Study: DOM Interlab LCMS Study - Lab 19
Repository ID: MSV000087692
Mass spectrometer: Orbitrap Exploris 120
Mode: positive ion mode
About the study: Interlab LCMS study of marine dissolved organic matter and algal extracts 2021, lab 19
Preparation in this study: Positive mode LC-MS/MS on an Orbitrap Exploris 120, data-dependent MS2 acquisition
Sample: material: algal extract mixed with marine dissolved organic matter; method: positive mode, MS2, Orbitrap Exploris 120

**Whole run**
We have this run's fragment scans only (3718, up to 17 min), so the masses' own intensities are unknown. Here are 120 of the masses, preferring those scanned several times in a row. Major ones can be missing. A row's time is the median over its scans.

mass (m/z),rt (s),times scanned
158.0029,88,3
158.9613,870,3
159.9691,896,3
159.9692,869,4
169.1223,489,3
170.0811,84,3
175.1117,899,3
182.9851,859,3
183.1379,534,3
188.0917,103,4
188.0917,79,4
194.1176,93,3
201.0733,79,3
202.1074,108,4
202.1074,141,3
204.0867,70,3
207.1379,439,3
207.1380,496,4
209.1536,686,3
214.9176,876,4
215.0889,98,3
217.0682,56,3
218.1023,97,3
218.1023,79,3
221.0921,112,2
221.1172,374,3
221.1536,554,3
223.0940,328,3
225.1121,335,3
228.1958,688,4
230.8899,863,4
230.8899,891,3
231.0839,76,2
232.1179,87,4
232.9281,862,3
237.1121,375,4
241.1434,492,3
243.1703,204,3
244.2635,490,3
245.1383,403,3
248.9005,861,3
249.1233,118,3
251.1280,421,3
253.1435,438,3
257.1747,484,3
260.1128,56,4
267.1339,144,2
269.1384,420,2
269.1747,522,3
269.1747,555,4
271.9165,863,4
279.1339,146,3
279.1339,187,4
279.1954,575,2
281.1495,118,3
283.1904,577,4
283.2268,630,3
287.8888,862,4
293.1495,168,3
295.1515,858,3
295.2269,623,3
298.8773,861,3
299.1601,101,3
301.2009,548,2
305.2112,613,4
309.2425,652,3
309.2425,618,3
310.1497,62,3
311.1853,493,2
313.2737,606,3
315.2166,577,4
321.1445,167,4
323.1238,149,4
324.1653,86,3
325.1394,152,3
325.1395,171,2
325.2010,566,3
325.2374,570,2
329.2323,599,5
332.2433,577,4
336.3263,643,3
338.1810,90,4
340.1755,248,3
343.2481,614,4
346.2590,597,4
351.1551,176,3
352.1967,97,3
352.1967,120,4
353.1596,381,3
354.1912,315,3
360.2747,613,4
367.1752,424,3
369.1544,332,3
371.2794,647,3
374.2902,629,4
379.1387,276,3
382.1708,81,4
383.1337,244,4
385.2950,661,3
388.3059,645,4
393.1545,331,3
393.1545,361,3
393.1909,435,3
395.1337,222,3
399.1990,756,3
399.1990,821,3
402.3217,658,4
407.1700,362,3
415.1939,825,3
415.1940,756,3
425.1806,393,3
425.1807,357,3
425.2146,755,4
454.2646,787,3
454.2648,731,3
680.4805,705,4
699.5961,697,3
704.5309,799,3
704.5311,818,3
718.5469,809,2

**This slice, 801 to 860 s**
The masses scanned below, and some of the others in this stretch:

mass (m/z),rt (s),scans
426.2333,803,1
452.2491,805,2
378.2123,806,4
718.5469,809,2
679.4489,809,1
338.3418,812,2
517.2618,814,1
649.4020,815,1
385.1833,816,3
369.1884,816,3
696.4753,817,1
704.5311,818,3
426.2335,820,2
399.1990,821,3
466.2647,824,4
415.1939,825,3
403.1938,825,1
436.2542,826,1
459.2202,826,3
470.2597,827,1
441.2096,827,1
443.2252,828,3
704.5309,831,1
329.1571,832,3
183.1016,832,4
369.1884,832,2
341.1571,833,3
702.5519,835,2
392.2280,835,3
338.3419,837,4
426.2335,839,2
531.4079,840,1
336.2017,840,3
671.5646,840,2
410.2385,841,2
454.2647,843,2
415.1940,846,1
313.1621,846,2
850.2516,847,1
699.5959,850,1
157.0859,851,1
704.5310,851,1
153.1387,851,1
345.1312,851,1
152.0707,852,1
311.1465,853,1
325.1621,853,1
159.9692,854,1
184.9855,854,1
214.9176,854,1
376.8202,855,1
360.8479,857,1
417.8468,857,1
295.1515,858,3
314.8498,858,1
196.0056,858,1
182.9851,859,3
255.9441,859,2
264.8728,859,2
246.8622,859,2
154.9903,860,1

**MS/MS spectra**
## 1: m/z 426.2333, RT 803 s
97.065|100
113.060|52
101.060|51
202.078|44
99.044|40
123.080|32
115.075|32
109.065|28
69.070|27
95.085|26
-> Likely formula C18H32O10 ([M+NH4]+, ion C18H36NO10+). (p = 0.76).
Assigned peaks: 69.070 = C5H9+ | 95.085 = C7H11+ | 97.065 = C6H9O+ | 99.044 = C5H7O2+ | 101.060 = C5H9O2+ | 109.065 = C7H9O+ | 113.060 = C6H9O2+ | 115.075 = C6H11O2+

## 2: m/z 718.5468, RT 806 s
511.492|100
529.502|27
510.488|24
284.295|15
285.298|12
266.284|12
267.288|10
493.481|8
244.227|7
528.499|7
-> Likely formula C39H75NO10 ([M+H]+, ion C39H76NO10+).

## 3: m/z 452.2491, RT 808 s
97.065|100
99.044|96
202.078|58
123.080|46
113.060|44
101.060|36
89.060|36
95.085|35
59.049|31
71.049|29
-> Best ion formula, uncertain: C20H38NO10+. Another ion of the same compound would help confirm this. (p = 0.67).
Assigned peaks: 59.049 = C3H7O+ | 71.049 = C4H7O+ | 89.060 = C4H9O2+ | 95.085 = C7H11+ | 97.065 = C6H9O+ | 99.044 = C5H7O2+ | 101.060 = C5H9O2+ | 113.060 = C6H9O2+

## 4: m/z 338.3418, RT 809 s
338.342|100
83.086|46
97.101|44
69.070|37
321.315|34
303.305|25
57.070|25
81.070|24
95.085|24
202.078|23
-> Lipid FA 22:1 amide (C22H43NO, [M+H]+), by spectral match.
Assigned peaks: 57.070 = C4H9+ | 69.070 = C5H9+ | 81.070 = C6H9+ | 83.086 = C6H11+ | 95.085 = C7H11+ | 97.101 = C7H13+ | 303.305 = C22H39+ loss of H2O + NH3 | 321.315 = C22H41O+ loss of NH3 | 338.342 = C22H44NO+ (precursor)

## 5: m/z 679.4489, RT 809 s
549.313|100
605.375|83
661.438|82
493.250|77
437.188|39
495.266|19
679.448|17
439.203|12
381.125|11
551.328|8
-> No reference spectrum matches. Ranked ion formulas (unconfirmed): C42H64O5P+, score 0.54; C32H63N4O11+, score 0.22. Top candidate: [M+H]+ of C42H63O5P. Under C42H64O5P+: peaks explained: 661.438 C42H62O4P+, 605.375 C38H54O4P+, 551.328 C34H48O4P+, 549.313 C34H46O4P+, 495.266 C30H40O4P+, 493.250 C30H38O4P+, 439.203 C26H32O4P+, 437.188 C26H30O4P+, 381.125 C22H22O4P+. Mass differences fit H2O to 661.438.

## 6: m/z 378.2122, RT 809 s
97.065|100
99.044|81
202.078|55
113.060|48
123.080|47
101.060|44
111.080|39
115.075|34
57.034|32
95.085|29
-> Likely formula C17H28O8 ([M+NH4]+, ion C17H32NO8+). (p = 0.86).
Structure candidates for C17H28O8 [M+NH4]+, most likely first: C(OCC(COCC1CO1)(COCC1CO1)COCC1CO1)C1CO1 0.13 | something else 0.87
Assigned peaks: 57.034 = C3H5O+ | 95.085 = C7H11+ | 97.065 = C6H9O+ | 99.044 = C5H7O2+ | 101.060 = C5H9O2+ | 111.080 = C7H11O+ | 113.060 = C6H9O2+ | 115.075 = C6H11O2+

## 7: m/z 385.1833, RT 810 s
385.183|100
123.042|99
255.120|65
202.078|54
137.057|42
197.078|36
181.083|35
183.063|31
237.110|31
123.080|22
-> Best ion formula, uncertain: C17H30NaO8+. (p = 0.62).
Assigned peaks: 123.042 = C5H8NaO2+ | 137.057 = C6H10NaO2+ | 181.083 = C8H14NaO3+ | 183.063 = C7H12NaO4+ | 197.078 = C8H14NaO4+ | 237.110 = C11H18NaO4+ | 255.120 = C11H20NaO5+ | 385.183 = C17H30NaO8+ (precursor)

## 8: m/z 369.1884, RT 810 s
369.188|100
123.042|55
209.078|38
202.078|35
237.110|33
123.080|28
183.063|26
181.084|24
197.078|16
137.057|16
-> Likely formula C17H30O7 ([M+Na]+, ion C17H30NaO7+). (p = 0.81).
Assigned peaks: 123.042 = C5H8NaO2+ | 137.057 = C6H10NaO2+ | 181.084 = C8H14NaO3+ | 183.063 = C7H12NaO4+ | 197.078 = C8H14NaO4+ | 209.078 = C9H14NaO4+ | 237.110 = C11H18NaO4+ | 369.188 = C17H30NaO7+ (precursor)

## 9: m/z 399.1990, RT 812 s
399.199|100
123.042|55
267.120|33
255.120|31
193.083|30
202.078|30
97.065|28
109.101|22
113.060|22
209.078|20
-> Likely formula C18H32O8 ([M+Na]+, ion C18H32NaO8+). (p = 0.88).
Assigned peaks: 97.065 = C6H9O+ | 109.101 = C8H13+ | 113.060 = C6H9O2+ | 123.042 = C5H8NaO2+ | 193.083 = C9H14NaO3+ | 209.078 = C9H14NaO4+ | 255.120 = C11H20NaO5+ | 267.120 = C12H20NaO5+ | 399.199 = C18H32NaO8+ (precursor)

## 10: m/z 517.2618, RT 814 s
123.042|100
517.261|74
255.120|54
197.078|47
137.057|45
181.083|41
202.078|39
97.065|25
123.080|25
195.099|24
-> Best ion formula, uncertain: C23H42NaO11+. Another ion of the same compound would help confirm this. (p = 0.65).
Assigned peaks: 97.065 = C6H9O+ | 123.042 = C5H8NaO2+ | 137.057 = C6H10NaO2+ | 181.083 = C8H14NaO3+ | 195.099 = C9H16NaO3+ | 197.078 = C8H14NaO4+ | 255.120 = C11H20NaO5+ | 517.261 = C23H42NaO11+ (precursor)

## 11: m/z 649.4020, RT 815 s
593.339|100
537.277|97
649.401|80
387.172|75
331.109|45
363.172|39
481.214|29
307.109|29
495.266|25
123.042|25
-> Best ion formula, uncertain: C40H58O5P+. (p = 0.59).
Assigned peaks: 307.109 = C16H20O4P+ | 331.109 = C18H20O4P+ | 363.172 = C20H28O4P+ | 387.172 = C22H28O4P+ | 481.214 = C28H34O5P+ | 495.266 = C30H40O4P+ | 537.277 = C32H42O5P+ | 593.339 = C36H50O5P+ loss of C4H8 | 649.401 = C40H58O5P+ (precursor)

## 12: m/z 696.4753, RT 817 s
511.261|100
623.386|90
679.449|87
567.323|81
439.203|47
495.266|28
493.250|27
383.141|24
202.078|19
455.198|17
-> Best ion formula, uncertain: C42H67NO5P+. (p = 0.62).
Assigned peaks: 383.141 = C22H24O4P+ | 439.203 = C26H32O4P+ | 455.198 = C26H32O5P+ | 495.266 = C30H40O4P+ | 511.261 = C30H40O5P+ | 567.323 = C34H48O5P+ | 623.386 = C38H56O5P+ loss of C4H11N | 679.449 = C42H64O5P+ loss of NH3

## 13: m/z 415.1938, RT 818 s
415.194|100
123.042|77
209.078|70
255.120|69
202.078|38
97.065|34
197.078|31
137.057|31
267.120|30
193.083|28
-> Likely formula C18H32O9 ([M+Na]+, ion C18H32NaO9+). (p = 0.78).
Assigned peaks: 97.065 = C6H9O+ | 123.042 = C5H8NaO2+ | 137.057 = C6H10NaO2+ | 193.083 = C9H14NaO3+ | 197.078 = C8H14NaO4+ | 209.078 = C9H14NaO4+ | 255.120 = C11H20NaO5+ | 267.120 = C12H20NaO5+ | 415.194 = C18H32NaO9+ (precursor)

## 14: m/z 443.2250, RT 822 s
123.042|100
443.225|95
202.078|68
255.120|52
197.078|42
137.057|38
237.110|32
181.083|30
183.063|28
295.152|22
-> Likely formula C20H36O9 ([M+Na]+, ion C20H36NaO9+). (p = 0.73).
Assigned peaks: 123.042 = C5H8NaO2+ | 137.057 = C6H10NaO2+ | 181.083 = C8H14NaO3+ | 183.063 = C7H12NaO4+ | 197.078 = C8H14NaO4+ | 237.110 = C11H18NaO4+ | 255.120 = C11H20NaO5+ | 295.152 = C14H24NaO5+ | 443.225 = C20H36NaO9+ (precursor)

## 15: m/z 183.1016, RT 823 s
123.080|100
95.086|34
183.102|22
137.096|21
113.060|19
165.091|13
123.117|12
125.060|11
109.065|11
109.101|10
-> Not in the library, but it fragments like Cantharidin (CC12C(=O)OC(=O)C1(C)C1CCC2O1) offset by -13.9793 = +H2 -O. Ion C10H15O3+, neutral C10H14O3. The link is tentative.
Assigned peaks: 95.086 = C7H11+ loss of C3H4O3 | 109.065 = C7H9O+ loss of C3H6O2 | 109.101 = C8H13+ loss of C2H2O3 | 125.060 = C7H9O2+ loss of C3H6O | 137.096 = C9H13O+ loss of CH2O2 | 165.091 = C10H13O2+ loss of H2O | 183.102 = C10H15O3+ (precursor)

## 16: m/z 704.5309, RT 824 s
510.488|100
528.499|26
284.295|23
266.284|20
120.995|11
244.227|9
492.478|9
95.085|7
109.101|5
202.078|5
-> Tentatively Alpha-Galactouronosylceramide II, CCCCCCCCCCCCCCCC(O)C(COC1OC(C(=O)O)C(O)C(O)C1O)NC(=O)C(O)CCCCCCCCCCCC or a related isomer (C38H73NO10, [M+H]+). (p = 0.52).
Structure candidates for C38H73NO10 [M+H]+, most likely first: Alpha-Galactouronosylceramide II, CCCCCCCCCCCCCCCC(O)C(COC1OC(C(=O)O)C(O)C(O)C1O)NC(=O)C(O)CCCCCCCCCCCC 0.50 | something else 0.50
Assigned peaks: 95.085 = C7H11+ | 109.101 = C8H13+ | 244.227 = C14H30NO2+ | 266.284 = C18H36N+ | 284.295 = C18H38NO+ | 492.478 = C32H62NO2+ | 510.488 = C32H64NO3+ | 528.499 = C32H66NO4+

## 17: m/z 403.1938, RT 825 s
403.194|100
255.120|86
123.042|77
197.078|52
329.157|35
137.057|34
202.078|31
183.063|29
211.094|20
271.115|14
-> Best ion formula, uncertain: C17H32NaO9+. (p = 0.64).
Assigned peaks: 123.042 = C5H8NaO2+ | 137.057 = C6H10NaO2+ | 183.063 = C7H12NaO4+ | 197.078 = C8H14NaO4+ | 211.094 = C9H16NaO4+ | 255.120 = C11H20NaO5+ | 271.115 = C11H20NaO6+ | 329.157 = C14H26NaO7+ loss of C3H6O2 | 403.194 = C17H32NaO9+ (precursor)

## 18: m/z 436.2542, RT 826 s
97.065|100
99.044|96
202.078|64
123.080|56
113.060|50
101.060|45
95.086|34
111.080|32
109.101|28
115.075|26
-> Likely formula C20H34O9 ([M+NH4]+, ion C20H38NO9+). (p = 0.92).
Assigned peaks: 95.086 = C7H11+ | 97.065 = C6H9O+ | 99.044 = C5H7O2+ | 101.060 = C5H9O2+ | 109.101 = C8H13+ | 111.080 = C7H11O+ | 113.060 = C6H9O2+ | 115.075 = C6H11O2+

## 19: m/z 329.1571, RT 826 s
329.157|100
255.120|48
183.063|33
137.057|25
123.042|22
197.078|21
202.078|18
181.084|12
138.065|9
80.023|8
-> Likely formula C14H26O7 ([M+Na]+, ion C14H26NaO7+). A better scan would help confirm this. (p = 0.76).
Assigned peaks: 123.042 = C5H8NaO2+ | 137.057 = C6H10NaO2+ | 181.084 = C8H14NaO3+ | 183.063 = C7H12NaO4+ | 197.078 = C8H14NaO4+ | 255.120 = C11H20NaO5+ loss of C3H6O2 | 329.157 = C14H26NaO7+ (precursor)

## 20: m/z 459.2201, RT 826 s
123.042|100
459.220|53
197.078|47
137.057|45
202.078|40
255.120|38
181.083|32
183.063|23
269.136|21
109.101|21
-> Likely formula C20H36O10 ([M+Na]+, ion C20H36NaO10+). (p = 0.76).
Assigned peaks: 109.101 = C8H13+ | 123.042 = C5H8NaO2+ | 137.057 = C6H10NaO2+ | 181.083 = C8H14NaO3+ | 183.063 = C7H12NaO4+ | 197.078 = C8H14NaO4+ | 255.120 = C11H20NaO5+ | 269.136 = C12H22NaO5+ | 459.220 = C20H36NaO10+ (precursor)

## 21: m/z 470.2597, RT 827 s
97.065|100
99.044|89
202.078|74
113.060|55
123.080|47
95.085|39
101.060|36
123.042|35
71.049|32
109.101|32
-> Likely formula C20H36O11 ([M+NH4]+, ion C20H40NO11+). (p = 0.87).
Assigned peaks: 71.049 = C4H7O+ | 95.085 = C7H11+ | 97.065 = C6H9O+ | 99.044 = C5H7O2+ | 101.060 = C5H9O2+ | 109.101 = C8H13+ | 113.060 = C6H9O2+

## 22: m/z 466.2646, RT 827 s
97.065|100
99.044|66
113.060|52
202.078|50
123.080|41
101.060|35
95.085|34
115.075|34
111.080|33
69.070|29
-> Likely formula C21H36O10 ([M+NH4]+, ion C21H40NO10+). (p = 0.76).
Assigned peaks: 69.070 = C5H9+ | 95.085 = C7H11+ | 97.065 = C6H9O+ | 99.044 = C5H7O2+ | 101.060 = C5H9O2+ | 111.080 = C7H11O+ | 113.060 = C6H9O2+ | 115.075 = C6H11O2+

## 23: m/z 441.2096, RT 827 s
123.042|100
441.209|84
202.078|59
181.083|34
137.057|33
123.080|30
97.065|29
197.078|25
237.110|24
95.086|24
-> Likely formula C20H34O9 ([M+Na]+, ion C20H34NaO9+). (p = 0.89).
Assigned peaks: 95.086 = C7H11+ | 97.065 = C6H9O+ | 123.042 = C5H8NaO2+ | 137.057 = C6H10NaO2+ | 181.083 = C8H14NaO3+ | 197.078 = C8H14NaO4+ | 237.110 = C11H18NaO4+ | 441.209 = C20H34NaO9+ (precursor)

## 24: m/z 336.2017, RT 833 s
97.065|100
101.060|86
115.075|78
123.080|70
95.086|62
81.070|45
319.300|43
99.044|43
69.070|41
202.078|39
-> Likely formula C15H26O7 ([M+NH4]+, ion C15H30NO7+). (p = 0.85).
Assigned peaks: 69.070 = C5H9+ | 81.070 = C6H9+ | 95.086 = C7H11+ | 97.065 = C6H9O+ | 99.044 = C5H7O2+ | 101.060 = C5H9O2+ | 115.075 = C6H11O2+

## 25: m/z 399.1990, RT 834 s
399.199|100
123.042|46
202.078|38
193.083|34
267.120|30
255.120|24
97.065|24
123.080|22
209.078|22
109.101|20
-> Likely formula C18H32O8 ([M+Na]+, ion C18H32NaO8+). (p = 0.88).
Assigned peaks: 97.065 = C6H9O+ | 109.101 = C8H13+ | 123.042 = C5H8NaO2+ | 193.083 = C9H14NaO3+ | 209.078 = C9H14NaO4+ | 255.120 = C11H20NaO5+ | 267.120 = C12H20NaO5+ | 399.199 = C18H32NaO8+ (precursor)

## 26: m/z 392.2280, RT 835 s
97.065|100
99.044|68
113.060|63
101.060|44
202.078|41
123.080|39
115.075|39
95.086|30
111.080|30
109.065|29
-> Likely formula C18H30O8 ([M+NH4]+, ion C18H34NO8+). (p = 0.96).
Structure candidates for C18H30O8 [M+NH4]+, most likely first: CC(OCC1CO1)C(OCC1CO1)C(OCC1CO1)C(C)OCC1CO1 0.07 | C(OCC(COCC1CO1)C(COCC1CO1)COCC1CO1)C1CO1 0.04 | something else 0.89
Assigned peaks: 95.086 = C7H11+ | 97.065 = C6H9O+ | 99.044 = C5H7O2+ | 101.060 = C5H9O2+ | 109.065 = C7H9O+ | 111.080 = C7H11O+ | 113.060 = C6H9O2+ | 115.075 = C6H11O2+

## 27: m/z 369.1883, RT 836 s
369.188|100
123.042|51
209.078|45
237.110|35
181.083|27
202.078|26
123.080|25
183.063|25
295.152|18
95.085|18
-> Likely formula C17H30O7 ([M+Na]+, ion C17H30NaO7+). (p = 0.80).
Assigned peaks: 95.085 = C7H11+ | 123.042 = C5H8NaO2+ | 181.083 = C8H14NaO3+ | 183.063 = C7H12NaO4+ | 209.078 = C9H14NaO4+ | 237.110 = C11H18NaO4+ | 295.152 = C14H24NaO5+ loss of C3H6O2 | 369.188 = C17H30NaO7+ (precursor)

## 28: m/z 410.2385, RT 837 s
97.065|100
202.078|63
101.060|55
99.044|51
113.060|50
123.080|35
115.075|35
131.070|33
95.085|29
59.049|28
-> Likely formula C18H32O9 ([M+NH4]+, ion C18H36NO9+). (p = 0.90).
Assigned peaks: 59.049 = C3H7O+ | 95.085 = C7H11+ | 97.065 = C6H9O+ | 99.044 = C5H7O2+ | 101.060 = C5H9O2+ | 113.060 = C6H9O2+ | 115.075 = C6H11O2+ | 131.070 = C6H11O3+

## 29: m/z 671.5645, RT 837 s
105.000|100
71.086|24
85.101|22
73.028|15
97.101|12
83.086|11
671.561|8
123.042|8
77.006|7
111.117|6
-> Likely formula C40H78O5S ([M+H]+, ion C40H79O5S+). (p = 0.77).
Assigned peaks: 71.086 = C5H11+ | 73.028 = C3H5O2+ | 77.006 = C2H5OS+ | 83.086 = C6H11+ | 85.101 = C6H13+ | 97.101 = C7H13+ | 105.000 = C3H5O2S+ | 111.117 = C8H15+ | 671.561 = C40H79O5S+ (precursor)

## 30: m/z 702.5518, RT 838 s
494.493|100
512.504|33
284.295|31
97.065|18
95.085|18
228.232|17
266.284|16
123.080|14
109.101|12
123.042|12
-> Likely formula C39H75NO9 ([M+H]+, ion C39H76NO9+). (p = 0.85).
Assigned peaks: 95.085 = C7H11+ | 97.065 = C6H9O+ | 109.101 = C8H13+ | 228.232 = C14H30NO+ | 266.284 = C18H36N+ | 284.295 = C18H38NO+ | 494.493 = C32H64NO2+ | 512.504 = C32H66NO3+

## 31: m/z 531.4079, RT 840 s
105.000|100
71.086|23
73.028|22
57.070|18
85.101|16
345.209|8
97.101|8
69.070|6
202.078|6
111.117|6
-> [M+H]+ of C30H58O5S; probably CCCCCCCCCCCCOC(=O)CCSCCC(=O)OCCCCCCC(O)CCCCC or a near isomer. (p = 0.86).
Assigned peaks: 57.070 = C4H9+ | 69.070 = C5H9+ | 71.086 = C5H11+ | 73.028 = C3H5O2+ | 85.101 = C6H13+ | 97.101 = C7H13+ | 105.000 = C3H5O2S+ | 111.117 = C8H15+ | 345.209 = C18H33O4S+

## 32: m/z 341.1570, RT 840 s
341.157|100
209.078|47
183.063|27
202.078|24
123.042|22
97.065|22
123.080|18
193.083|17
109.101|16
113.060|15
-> Likely formula C15H26O7 ([M+Na]+, ion C15H26NaO7+). (p = 0.78).
Assigned peaks: 97.065 = C6H9O+ | 109.101 = C8H13+ | 113.060 = C6H9O2+ | 123.042 = C5H8NaO2+ | 183.063 = C7H12NaO4+ | 193.083 = C9H14NaO3+ | 209.078 = C9H14NaO4+ | 341.157 = C15H26NaO7+ (precursor)

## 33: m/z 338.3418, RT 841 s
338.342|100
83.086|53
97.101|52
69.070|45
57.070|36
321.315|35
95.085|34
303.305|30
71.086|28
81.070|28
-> Likely formula C22H43NO ([M+H]+, ion C22H44NO+). (p = 0.95).
Assigned peaks: 57.070 = C4H9+ | 69.070 = C5H9+ | 71.086 = C5H11+ | 81.070 = C6H9+ | 83.086 = C6H11+ | 95.085 = C7H11+ | 97.101 = C7H13+ | 303.305 = C22H39+ loss of H2O + NH3 | 321.315 = C22H41O+ loss of NH3 | 338.342 = C22H44NO+ (precursor)

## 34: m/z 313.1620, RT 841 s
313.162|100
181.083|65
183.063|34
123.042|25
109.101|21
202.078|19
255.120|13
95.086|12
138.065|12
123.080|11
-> Likely formula C14H26O6 ([M+Na]+, ion C14H26NaO6+). (p = 0.80).
Assigned peaks: 95.086 = C7H11+ | 109.101 = C8H13+ | 123.042 = C5H8NaO2+ | 181.083 = C8H14NaO3+ | 183.063 = C7H12NaO4+ | 255.120 = C11H20NaO5+ loss of C3H6O | 313.162 = C14H26NaO6+ (precursor)

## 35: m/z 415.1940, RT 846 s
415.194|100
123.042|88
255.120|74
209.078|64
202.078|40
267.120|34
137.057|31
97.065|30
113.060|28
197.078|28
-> Likely formula C18H32O9 ([M+Na]+, ion C18H32NaO9+). (p = 0.78).
Assigned peaks: 97.065 = C6H9O+ | 113.060 = C6H9O2+ | 123.042 = C5H8NaO2+ | 137.057 = C6H10NaO2+ | 197.078 = C8H14NaO4+ | 209.078 = C9H14NaO4+ | 255.120 = C11H20NaO5+ | 267.120 = C12H20NaO5+ | 415.194 = C18H32NaO9+ (precursor)

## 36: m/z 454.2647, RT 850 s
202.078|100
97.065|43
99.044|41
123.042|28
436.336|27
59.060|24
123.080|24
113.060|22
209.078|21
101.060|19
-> Likely formula C20H36O10 ([M+NH4]+, ion C20H40NO10+). A better scan would help confirm this. (p = 0.79).
Assigned peaks: 97.065 = C6H9O+ | 99.044 = C5H7O2+ | 101.060 = C5H9O2+ | 113.060 = C6H9O2+

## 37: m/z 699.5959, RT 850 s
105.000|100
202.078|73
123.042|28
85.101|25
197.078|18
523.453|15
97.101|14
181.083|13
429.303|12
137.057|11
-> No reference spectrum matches. No confident formula. Fragments with one fitting formula: 97.101 C7H13+, 85.101 C6H13+.

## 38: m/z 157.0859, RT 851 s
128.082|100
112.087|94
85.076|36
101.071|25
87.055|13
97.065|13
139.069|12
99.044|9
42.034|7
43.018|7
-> Best ion formula, uncertain: C8H13O3+.

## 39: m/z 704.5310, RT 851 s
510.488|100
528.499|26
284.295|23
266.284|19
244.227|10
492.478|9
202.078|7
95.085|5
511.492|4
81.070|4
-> Likely formula C38H73NO10 ([M+H]+, ion C38H74NO10+). (p = 0.98). Likely class: Sphingolipids.
Structure candidates for C38H73NO10 [M+H]+, most likely first: Alpha-Galactouronosylceramide II, CCCCCCCCCCCCCCCC(O)C(COC1OC(C(=O)O)C(O)C(O)C1O)NC(=O)C(O)CCCCCCCCCCCC 0.51 | something else 0.49
Assigned peaks: 81.070 = C6H9+ | 95.085 = C7H11+ | 244.227 = C14H30NO2+ | 266.284 = C18H36N+ | 284.295 = C18H38NO+ | 492.478 = C32H62NO2+ | 510.488 = C32H64NO3+ | 528.499 = C32H66NO4+

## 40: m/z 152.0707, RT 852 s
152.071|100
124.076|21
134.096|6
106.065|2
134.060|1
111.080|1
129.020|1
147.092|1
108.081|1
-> Likely formula C8H9NO2 ([M+H]+, ion C8H10NO2+). (p = 0.94). Likely class: Pyridines and derivatives.
Assigned peaks: 106.065 = C7H8N+ loss of CH2O2 | 124.076 = C7H10NO+ loss of CO | 134.060 = C8H8NO+ loss of H2O | 152.071 = C8H10NO2+ (precursor)

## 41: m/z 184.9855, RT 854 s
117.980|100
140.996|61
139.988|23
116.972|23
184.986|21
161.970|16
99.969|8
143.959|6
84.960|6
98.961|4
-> Reads as inorganic or metal-containing ion. (p = 0.80)

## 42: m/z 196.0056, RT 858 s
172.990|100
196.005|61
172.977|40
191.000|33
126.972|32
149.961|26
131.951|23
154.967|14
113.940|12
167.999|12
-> Reads as inorganic or metal-containing ion. (p = 0.80)

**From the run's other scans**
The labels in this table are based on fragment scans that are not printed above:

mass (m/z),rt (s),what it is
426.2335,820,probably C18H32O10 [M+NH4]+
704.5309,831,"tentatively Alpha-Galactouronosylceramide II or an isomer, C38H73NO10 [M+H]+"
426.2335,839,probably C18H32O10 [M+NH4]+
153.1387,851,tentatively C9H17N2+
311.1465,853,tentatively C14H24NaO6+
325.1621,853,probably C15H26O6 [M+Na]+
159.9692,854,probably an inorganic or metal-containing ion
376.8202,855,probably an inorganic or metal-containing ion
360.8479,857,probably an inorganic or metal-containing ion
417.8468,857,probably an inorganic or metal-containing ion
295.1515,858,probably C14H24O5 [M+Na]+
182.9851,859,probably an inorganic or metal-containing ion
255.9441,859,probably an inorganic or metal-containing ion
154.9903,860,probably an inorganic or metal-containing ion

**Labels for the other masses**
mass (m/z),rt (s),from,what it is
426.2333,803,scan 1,probably C18H32O10 [M+NH4]+
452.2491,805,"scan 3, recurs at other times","tentatively C20H38NO10+ (perhaps background, or a peak's tail)"
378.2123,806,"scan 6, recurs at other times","probably C17H28O8 [M+NH4]+ (perhaps background, or a peak's tail)"
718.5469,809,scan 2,probably C39H75NO10 [M+H]+
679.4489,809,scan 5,no label
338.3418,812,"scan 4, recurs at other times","putatively FA 22:1 amide, C22H43NO [M+H]+, usually a lab contaminant (perhaps background, or a peak's tail)"
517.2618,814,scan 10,tentatively C23H42NaO11+
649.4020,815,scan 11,tentatively C40H58O5P+
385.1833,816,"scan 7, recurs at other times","tentatively C17H30NaO8+ (perhaps background, or a peak's tail)"
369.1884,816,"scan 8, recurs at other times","probably C17H30O7 [M+Na]+ (perhaps background, or a peak's tail)"
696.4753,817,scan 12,tentatively C42H67NO5P+
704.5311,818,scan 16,"tentatively Alpha-Galactouronosylceramide II or an isomer, C38H73NO10 [M+H]+"
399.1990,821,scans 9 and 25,probably C18H32O8 [M+Na]+
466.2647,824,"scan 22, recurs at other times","probably C21H36O10 [M+NH4]+ (perhaps background, or a peak's tail)"
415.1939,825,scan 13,probably C18H32O9 [M+Na]+
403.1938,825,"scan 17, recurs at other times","tentatively C17H32NaO9+ (perhaps background, or a peak's tail)"
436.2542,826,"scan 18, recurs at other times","probably C20H34O9 [M+NH4]+ (perhaps background, or a peak's tail)"
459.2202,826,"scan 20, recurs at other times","probably C20H36O10 [M+Na]+ (perhaps background, or a peak's tail)"
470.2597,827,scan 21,probably C20H36O11 [M+NH4]+
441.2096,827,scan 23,probably C20H34O9 [M+Na]+
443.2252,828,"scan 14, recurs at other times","probably C20H36O9 [M+Na]+ (perhaps background, or a peak's tail)"
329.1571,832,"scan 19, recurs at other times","probably C14H26O7 [M+Na]+ (perhaps background, or a peak's tail)"
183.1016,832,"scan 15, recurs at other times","C10H15O3+ (perhaps background, or a peak's tail)"
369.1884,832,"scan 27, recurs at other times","probably C17H30O7 [M+Na]+ (perhaps background, or a peak's tail)"
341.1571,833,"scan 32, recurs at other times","probably C15H26O7 [M+Na]+ (perhaps background, or a peak's tail)"
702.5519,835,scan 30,probably C39H75NO9 [M+H]+
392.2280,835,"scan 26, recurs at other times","probably C18H30O8 [M+NH4]+ (perhaps background, or a peak's tail)"
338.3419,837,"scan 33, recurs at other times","probably C22H43NO [M+H]+ (perhaps background, or a peak's tail)"
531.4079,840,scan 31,"likely CCCCCCCCCCCCOC(=O)CCSCCC(=O)OCCCCCCC(O)CCCCC or an isomer, C30H58O5S [M+H]+, usually a lab contaminant"
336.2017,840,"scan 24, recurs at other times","probably C15H26O7 [M+NH4]+ (perhaps background, or a peak's tail)"
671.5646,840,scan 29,probably C40H78O5S [M+H]+
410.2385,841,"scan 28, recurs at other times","probably C18H32O9 [M+NH4]+ (perhaps background, or a peak's tail)"
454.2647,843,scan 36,probably C20H36O10 [M+NH4]+
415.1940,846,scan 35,probably C18H32O9 [M+Na]+
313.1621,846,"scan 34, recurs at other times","probably C14H26O6 [M+Na]+ (perhaps background, or a peak's tail)"
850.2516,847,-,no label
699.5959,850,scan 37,no label
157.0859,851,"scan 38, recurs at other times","tentatively C8H13O3+ (perhaps background, or a peak's tail)"
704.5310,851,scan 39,probably C38H73NO10 [M+H]+
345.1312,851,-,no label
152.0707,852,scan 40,probably C8H9NO2 [M+H]+
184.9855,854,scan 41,probably an inorganic or metal-containing ion
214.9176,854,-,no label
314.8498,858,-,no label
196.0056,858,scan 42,probably an inorganic or metal-containing ion
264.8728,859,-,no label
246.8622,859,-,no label